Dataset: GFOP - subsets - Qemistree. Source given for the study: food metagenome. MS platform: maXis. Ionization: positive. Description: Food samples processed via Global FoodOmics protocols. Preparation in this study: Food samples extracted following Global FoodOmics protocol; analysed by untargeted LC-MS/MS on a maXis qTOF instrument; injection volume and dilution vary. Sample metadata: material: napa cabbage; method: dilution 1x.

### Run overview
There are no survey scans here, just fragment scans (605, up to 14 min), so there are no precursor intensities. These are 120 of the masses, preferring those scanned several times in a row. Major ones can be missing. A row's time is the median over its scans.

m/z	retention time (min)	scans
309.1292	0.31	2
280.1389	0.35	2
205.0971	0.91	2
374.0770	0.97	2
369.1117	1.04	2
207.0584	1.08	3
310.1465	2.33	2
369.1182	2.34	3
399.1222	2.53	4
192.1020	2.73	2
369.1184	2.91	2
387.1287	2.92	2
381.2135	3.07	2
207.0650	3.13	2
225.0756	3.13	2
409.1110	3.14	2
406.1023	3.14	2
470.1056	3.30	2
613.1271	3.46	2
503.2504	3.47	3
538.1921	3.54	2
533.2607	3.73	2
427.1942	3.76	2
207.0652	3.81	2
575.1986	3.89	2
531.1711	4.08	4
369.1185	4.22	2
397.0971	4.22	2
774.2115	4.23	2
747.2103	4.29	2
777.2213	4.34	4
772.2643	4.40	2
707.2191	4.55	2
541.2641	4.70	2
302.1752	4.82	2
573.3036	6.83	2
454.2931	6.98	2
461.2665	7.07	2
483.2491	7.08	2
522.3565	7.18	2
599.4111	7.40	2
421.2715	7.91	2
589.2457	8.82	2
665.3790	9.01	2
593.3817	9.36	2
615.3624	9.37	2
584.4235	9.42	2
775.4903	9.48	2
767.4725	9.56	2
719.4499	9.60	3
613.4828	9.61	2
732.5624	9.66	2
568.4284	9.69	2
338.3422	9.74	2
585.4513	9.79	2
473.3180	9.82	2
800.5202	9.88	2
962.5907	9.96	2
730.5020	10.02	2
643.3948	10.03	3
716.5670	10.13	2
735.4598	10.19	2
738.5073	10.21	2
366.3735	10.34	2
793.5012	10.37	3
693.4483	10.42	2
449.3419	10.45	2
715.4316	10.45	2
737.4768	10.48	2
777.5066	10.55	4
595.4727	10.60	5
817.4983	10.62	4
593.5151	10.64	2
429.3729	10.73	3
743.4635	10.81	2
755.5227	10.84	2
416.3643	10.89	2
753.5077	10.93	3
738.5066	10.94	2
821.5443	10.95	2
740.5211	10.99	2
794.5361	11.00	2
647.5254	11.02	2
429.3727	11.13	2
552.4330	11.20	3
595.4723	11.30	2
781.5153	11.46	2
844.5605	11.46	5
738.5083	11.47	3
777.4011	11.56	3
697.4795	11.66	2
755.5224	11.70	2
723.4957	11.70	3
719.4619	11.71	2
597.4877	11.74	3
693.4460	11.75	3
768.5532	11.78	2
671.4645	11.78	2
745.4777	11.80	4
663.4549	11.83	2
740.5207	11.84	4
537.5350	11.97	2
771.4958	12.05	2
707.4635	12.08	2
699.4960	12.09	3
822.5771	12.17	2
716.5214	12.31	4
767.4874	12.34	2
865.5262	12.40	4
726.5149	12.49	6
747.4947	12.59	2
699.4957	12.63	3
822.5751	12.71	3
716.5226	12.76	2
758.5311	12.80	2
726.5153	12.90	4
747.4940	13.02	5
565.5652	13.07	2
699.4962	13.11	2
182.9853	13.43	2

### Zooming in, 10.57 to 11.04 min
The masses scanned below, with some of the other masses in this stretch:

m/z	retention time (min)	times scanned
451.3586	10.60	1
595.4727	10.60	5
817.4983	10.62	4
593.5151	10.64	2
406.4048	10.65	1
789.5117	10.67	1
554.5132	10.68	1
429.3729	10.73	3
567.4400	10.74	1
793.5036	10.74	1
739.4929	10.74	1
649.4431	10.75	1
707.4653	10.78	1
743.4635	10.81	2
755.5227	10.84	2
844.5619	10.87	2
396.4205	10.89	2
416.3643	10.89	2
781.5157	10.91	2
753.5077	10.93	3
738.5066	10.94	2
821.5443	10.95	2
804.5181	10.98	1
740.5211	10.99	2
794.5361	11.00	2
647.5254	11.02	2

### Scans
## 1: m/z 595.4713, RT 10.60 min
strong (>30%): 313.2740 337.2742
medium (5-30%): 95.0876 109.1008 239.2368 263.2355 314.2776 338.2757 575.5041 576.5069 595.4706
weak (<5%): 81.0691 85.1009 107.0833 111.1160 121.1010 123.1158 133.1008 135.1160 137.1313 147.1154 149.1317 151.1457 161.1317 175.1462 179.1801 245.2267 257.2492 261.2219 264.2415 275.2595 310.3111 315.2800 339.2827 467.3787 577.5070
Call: Small ions: 109.1008 C8H13+. Ranked ion formulas (unconfirmed): C39H63O4+ 0.48.

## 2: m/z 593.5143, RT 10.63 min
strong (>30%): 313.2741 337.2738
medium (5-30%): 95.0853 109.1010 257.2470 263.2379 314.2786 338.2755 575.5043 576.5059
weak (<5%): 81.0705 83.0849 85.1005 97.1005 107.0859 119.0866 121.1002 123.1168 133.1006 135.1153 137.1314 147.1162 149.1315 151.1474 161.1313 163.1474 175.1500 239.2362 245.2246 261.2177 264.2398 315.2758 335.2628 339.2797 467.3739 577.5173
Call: C37H69O5+; most likely C37H68O5 as [M+H]+. No structure assigned. Confidence 1.00. Class: Glycerolipids.
Peak formulas, by exact mass:
- 575.5043 C37H67O4+ (loss of H2O)
- 337.2738 C21H37O3+
- 313.2741 C19H37O3+
- 257.2470 C16H33O2+
- 109.1010 C8H13+
- 95.0853 C7H11+

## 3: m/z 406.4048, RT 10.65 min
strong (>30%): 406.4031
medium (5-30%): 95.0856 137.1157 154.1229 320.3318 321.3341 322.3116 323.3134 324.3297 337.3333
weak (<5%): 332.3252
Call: Small ions: 154.1229 C9H16NO+, 95.0856 C7H11+.

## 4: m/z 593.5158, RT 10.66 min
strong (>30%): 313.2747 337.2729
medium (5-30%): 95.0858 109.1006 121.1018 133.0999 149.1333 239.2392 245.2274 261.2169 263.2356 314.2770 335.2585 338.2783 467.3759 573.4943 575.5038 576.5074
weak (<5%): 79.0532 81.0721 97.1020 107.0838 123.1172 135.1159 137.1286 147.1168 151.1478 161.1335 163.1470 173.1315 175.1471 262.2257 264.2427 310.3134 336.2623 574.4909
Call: C37H69O5+; most likely C37H68O5 as [M+H]+. No structure assigned. Confidence 0.97. Class: Glycerolipids.
Peak formulas, by exact mass:
- 575.5038 C37H67O4+ (loss of H2O)
- 337.2729 C21H37O3+
- 335.2585 C21H35O3+
- 313.2747 C19H37O3+
- 263.2356 C18H31O+
- 175.1471 C13H19+
- 151.1478 C11H19+
- 149.1333 C11H17+
- 147.1168 C11H15+
- 135.1159 C10H15+
- 123.1172 C9H15+
- 121.1018 C9H13+
- 109.1006 C8H13+
- 95.0858 C7H11+

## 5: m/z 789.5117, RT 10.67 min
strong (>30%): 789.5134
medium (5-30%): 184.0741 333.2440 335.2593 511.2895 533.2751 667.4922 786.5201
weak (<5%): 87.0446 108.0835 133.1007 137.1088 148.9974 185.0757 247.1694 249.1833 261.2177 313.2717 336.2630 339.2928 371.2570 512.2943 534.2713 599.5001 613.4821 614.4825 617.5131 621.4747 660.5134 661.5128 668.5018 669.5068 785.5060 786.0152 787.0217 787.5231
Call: Small ions: 133.1007 C10H13+, 87.0446 C4H7O2+.

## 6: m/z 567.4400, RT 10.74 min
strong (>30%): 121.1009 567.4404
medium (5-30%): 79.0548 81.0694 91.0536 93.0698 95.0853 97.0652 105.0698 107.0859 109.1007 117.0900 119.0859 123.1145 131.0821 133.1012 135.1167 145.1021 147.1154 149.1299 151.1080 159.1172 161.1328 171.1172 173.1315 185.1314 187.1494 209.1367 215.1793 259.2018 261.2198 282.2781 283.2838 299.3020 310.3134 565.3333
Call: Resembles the [M+H-H2O]+ spectrum of DG 36:6 (m/z 595.4721); the precursor differs by -C2H4. Ion formula C37H59O4+. The link is tentative.
Peak formulas, by exact mass:
- 567.4404 C37H59O4+ (precursor)
- 261.2198 C18H29O+
- 185.1314 C14H17+
- 173.1315 C13H17+
- 171.1172 C13H15+
- 161.1328 C12H17+
- 159.1172 C12H15+
- 135.1167 C10H15+
- 133.1012 C10H13+
- 121.1009 C9H13+
- 119.0859 C9H11+
- 109.1007 C8H13+
- 107.0859 C8H11+
- 105.0698 C8H9+
- 95.0853 C7H11+
- 93.0698 C7H9+
- 91.0536 C7H7+
- 81.0694 C6H9+
- 79.0548 C6H7+

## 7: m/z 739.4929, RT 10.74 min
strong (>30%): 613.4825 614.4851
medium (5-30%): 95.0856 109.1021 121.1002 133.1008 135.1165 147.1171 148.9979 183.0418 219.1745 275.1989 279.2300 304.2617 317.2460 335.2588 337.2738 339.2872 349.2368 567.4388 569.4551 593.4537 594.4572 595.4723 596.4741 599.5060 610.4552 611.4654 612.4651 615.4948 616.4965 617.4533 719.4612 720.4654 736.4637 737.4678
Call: Small ions: 147.1171 C11H15+, 135.1165 C10H15+, 133.1008 C10H13+, 95.0856 C7H11+.

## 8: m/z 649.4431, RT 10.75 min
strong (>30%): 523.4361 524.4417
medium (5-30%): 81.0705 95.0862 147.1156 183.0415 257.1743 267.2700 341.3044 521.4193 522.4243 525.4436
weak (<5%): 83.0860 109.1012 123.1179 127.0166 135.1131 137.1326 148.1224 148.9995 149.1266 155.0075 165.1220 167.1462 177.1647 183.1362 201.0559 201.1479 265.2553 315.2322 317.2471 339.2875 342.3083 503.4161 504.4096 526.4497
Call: Small ions: 95.0862 C7H11+, 81.0705 C6H9+.

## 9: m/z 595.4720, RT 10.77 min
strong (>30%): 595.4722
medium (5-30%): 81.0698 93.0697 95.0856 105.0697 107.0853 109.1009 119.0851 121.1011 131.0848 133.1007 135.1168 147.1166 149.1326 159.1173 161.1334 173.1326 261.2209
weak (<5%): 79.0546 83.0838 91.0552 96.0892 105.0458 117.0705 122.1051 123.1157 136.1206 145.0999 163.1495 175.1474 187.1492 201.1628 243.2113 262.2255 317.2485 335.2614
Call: Composition C39H63O4+; not identified further. Confidence 0.98.
Peak formulas, by exact mass:
- 595.4722 C39H63O4+ (precursor)
- 317.2485 C21H33O2+
- 261.2209 C18H29O+
- 243.2113 C18H27+
- 201.1628 C15H21+
- 175.1474 C13H19+
- 173.1326 C13H17+
- 159.1173 C12H15+
- 149.1326 C11H17+
- 147.1166 C11H15+
- 135.1168 C10H15+
- 133.1007 C10H13+
- 131.0848 C10H11+
- 121.1011 C9H13+
- 119.0851 C9H11+
- 117.0705 C9H9+
- 109.1009 C8H13+
- 107.0853 C8H11+
- 105.0697 C8H9+
- 95.0856 C7H11+
- 93.0697 C7H9+
- 81.0698 C6H9+
- 79.0546 C6H7+

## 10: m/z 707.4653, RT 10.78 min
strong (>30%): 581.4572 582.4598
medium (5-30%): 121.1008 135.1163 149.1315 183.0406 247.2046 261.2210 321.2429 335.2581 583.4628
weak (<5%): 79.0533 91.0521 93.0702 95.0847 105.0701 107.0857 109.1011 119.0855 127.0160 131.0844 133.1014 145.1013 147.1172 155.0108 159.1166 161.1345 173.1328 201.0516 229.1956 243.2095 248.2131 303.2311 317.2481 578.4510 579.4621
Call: Small ions: 135.1163 C10H15+, 121.1008 C9H13+.

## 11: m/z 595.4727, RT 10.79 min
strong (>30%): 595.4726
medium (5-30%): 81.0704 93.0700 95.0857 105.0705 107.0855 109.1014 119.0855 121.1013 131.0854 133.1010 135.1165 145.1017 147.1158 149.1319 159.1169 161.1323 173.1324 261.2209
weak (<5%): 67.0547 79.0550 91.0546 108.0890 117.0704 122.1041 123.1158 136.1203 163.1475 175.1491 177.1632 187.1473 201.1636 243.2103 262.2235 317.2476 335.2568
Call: Composition C39H63O4+; not identified further. Confidence 0.98.
Peak formulas, by exact mass:
- 595.4726 C39H63O4+ (precursor)
- 335.2568 C21H35O3+
- 317.2476 C21H33O2+
- 261.2209 C18H29O+
- 243.2103 C18H27+
- 201.1636 C15H21+
- 187.1473 C14H19+
- 177.1632 C13H21+
- 173.1324 C13H17+
- 163.1475 C12H19+
- 161.1323 C12H17+
- 159.1169 C12H15+
- 149.1319 C11H17+
- 147.1158 C11H15+
- 145.1017 C11H13+
- 135.1165 C10H15+
- 133.1010 C10H13+
- 131.0854 C10H11+
- 123.1158 C9H15+
- 121.1013 C9H13+
- 119.0855 C9H11+
- 117.0704 C9H9+
- 109.1014 C8H13+
- 107.0855 C8H11+
- 105.0705 C8H9+
- 95.0857 C7H11+
- 93.0700 C7H9+
- 91.0546 C7H7+
- 81.0704 C6H9+
- 79.0550 C6H7+
- 67.0547 C5H7+

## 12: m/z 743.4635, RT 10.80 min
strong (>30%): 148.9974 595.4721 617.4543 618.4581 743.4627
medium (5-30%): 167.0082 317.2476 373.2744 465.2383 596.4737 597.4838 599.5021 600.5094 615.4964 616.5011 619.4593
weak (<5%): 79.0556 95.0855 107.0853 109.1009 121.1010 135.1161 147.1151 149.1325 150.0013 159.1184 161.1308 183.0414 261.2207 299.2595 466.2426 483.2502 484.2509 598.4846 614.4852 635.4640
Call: Composition C41H69NaO8P+; not identified further. This ion alone may not settle the call. Confidence 0.95.
Peak formulas, by exact mass:
- 743.4627 C41H69NaO8P+ (precursor)
- 597.4838 C37H66NaO4+
- 595.4721 C39H63O4+
- 483.2502 C25H40O7P+
- 373.2744 C24H37O3+
- 317.2476 C21H33O2+
- 167.0082 C2H9NaO5P+
- 148.9974 C2H7NaO4P+
- 135.1161 C10H15+

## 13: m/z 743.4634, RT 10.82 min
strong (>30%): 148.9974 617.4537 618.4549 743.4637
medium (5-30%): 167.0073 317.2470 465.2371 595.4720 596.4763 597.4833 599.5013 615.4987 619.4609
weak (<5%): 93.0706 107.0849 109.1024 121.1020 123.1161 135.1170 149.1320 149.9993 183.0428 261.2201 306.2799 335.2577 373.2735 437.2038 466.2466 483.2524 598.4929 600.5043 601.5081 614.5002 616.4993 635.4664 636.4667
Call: Ion formula probably C41H69NaO8P+. This ion alone may not settle the call. Confidence 0.87.
Peak formulas, by exact mass:
- 743.4637 C41H69NaO8P+ (precursor)
- 615.4987 C39H67O5+
- 597.4833 C37H66NaO4+
- 596.4763 C37H65NaO4+•
- 595.4720 C39H63O4+
- 465.2371 C23H39NaO6P+
- 317.2470 C21H33O2+
- 167.0073 C2H9NaO5P+
- 148.9974 C2H7NaO4P+
- 121.1020 C9H13+

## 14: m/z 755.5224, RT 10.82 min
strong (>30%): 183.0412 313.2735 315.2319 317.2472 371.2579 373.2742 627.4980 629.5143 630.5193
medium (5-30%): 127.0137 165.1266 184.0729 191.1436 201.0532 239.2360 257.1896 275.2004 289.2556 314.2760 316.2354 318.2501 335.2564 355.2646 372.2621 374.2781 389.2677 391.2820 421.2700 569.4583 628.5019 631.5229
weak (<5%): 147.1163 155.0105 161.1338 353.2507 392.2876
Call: Ion formula probably C42H76O9P+. Confidence 0.56.
Peak formulas, by exact mass:
- 629.5143 C40H69O5+
- 569.4583 C37H61O4+
- 421.2700 C21H42O6P+
- 389.2677 C24H37O4+
- 373.2742 C24H37O3+
- 371.2579 C24H35O3+
- 335.2564 C21H35O3+
- 317.2472 C21H33O2+
- 315.2319 C21H31O2+
- 313.2735 C19H37O3+
- 275.2004 C18H27O2+
- 257.1896 C18H25O+
- 239.2360 C16H31O+
- 191.1436 C13H19O+
- 183.0412 C5H12O5P+
- 165.1266 C11H17O+
- 155.0105 C3H8O5P+
- 147.1163 C11H15+

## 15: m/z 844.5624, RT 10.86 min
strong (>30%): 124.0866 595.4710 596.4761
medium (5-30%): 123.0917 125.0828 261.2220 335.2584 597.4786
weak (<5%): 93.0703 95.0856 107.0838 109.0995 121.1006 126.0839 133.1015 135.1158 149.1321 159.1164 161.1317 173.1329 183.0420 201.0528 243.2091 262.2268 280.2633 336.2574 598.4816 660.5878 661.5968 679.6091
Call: Small ions: 124.0866 C6H10N3+, 123.0917 C7H11N2+.

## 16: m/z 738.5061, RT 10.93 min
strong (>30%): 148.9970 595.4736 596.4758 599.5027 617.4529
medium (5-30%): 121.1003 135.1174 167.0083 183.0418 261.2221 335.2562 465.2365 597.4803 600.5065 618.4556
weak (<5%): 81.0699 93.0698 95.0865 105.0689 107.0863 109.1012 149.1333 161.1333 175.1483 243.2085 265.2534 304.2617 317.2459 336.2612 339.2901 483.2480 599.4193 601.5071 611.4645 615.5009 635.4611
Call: Ion formula probably C41H73NO8P+. Confidence 0.84.
Peak formulas, by exact mass:
- 635.4611 C34H68O8P+
- 617.4529 C34H66O7P+
- 599.5027 C39H67O4+
- 595.4736 C39H63O4+
- 335.2562 C21H35O3+
- 261.2221 C18H29O+
- 183.0418 C5H12O5P+
- 135.1174 C10H15+
- 121.1003 C9H13+
- 109.1012 C8H13+
- 81.0699 C6H9+

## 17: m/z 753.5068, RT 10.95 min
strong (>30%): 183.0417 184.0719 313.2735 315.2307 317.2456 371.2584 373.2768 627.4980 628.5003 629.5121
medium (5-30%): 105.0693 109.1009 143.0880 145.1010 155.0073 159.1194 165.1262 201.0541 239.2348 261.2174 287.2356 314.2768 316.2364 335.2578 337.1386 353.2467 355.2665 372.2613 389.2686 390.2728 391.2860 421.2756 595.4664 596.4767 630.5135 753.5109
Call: Small ions: 145.1010 C11H13+, 109.1009 C8H13+, 105.0693 C8H9+.

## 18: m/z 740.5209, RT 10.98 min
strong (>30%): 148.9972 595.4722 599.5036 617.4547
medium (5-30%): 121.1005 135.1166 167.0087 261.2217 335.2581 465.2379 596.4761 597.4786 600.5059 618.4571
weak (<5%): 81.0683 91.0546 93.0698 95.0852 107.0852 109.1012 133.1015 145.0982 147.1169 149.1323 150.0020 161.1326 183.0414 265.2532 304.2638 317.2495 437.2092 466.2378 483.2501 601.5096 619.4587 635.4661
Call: PE 36:4, C41H74NO8P, [M+H]+; phosphatidylethanolamine by its class-specific fragments.
Peak formulas, by exact mass:
- 617.4547 C34H66O7P+
- 599.5036 C39H67O4+
- 595.4722 C39H63O4+
- 335.2581 C21H35O3+
- 261.2217 C18H29O+
- 135.1166 C10H15+
- 121.1005 C9H13+

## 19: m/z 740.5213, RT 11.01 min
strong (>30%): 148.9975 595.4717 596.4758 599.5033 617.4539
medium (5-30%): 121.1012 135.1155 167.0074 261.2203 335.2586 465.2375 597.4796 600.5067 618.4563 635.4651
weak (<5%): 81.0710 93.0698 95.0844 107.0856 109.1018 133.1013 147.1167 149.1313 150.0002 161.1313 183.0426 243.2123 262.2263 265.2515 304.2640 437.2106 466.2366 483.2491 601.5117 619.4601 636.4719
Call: [M+H]+ of PE 36:4, C41H74NO8P (rule-based lipid annotation).
Peak formulas, by exact mass:
- 617.4539 C34H66O7P+
- 599.5033 C39H67O4+
- 483.2491 C25H40O7P+
- 335.2586 C21H35O3+
- 261.2203 C18H29O+
- 121.1012 C9H13+

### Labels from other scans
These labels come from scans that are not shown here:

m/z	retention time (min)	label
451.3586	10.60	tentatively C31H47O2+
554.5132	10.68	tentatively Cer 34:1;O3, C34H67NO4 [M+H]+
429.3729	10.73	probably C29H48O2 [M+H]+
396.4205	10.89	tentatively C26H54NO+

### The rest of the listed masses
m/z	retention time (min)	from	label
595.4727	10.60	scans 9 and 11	C39H63O4+
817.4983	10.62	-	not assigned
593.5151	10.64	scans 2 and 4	probably C37H68O5 [M+H]+
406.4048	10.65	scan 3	not assigned
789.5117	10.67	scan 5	not assigned
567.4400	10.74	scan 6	C37H59O4+
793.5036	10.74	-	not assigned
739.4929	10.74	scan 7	not assigned
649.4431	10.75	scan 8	not assigned
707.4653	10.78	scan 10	not assigned
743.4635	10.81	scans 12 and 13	probably C41H69NaO8P+
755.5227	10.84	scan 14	tentatively C42H76O9P+
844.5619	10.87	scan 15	not assigned
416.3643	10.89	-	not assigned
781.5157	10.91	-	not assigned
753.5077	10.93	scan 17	not assigned
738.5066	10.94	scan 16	tentatively C41H73NO8P+
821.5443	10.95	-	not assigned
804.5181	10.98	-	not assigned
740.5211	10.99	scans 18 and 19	PE 36:4, C41H74NO8P [M+H]+
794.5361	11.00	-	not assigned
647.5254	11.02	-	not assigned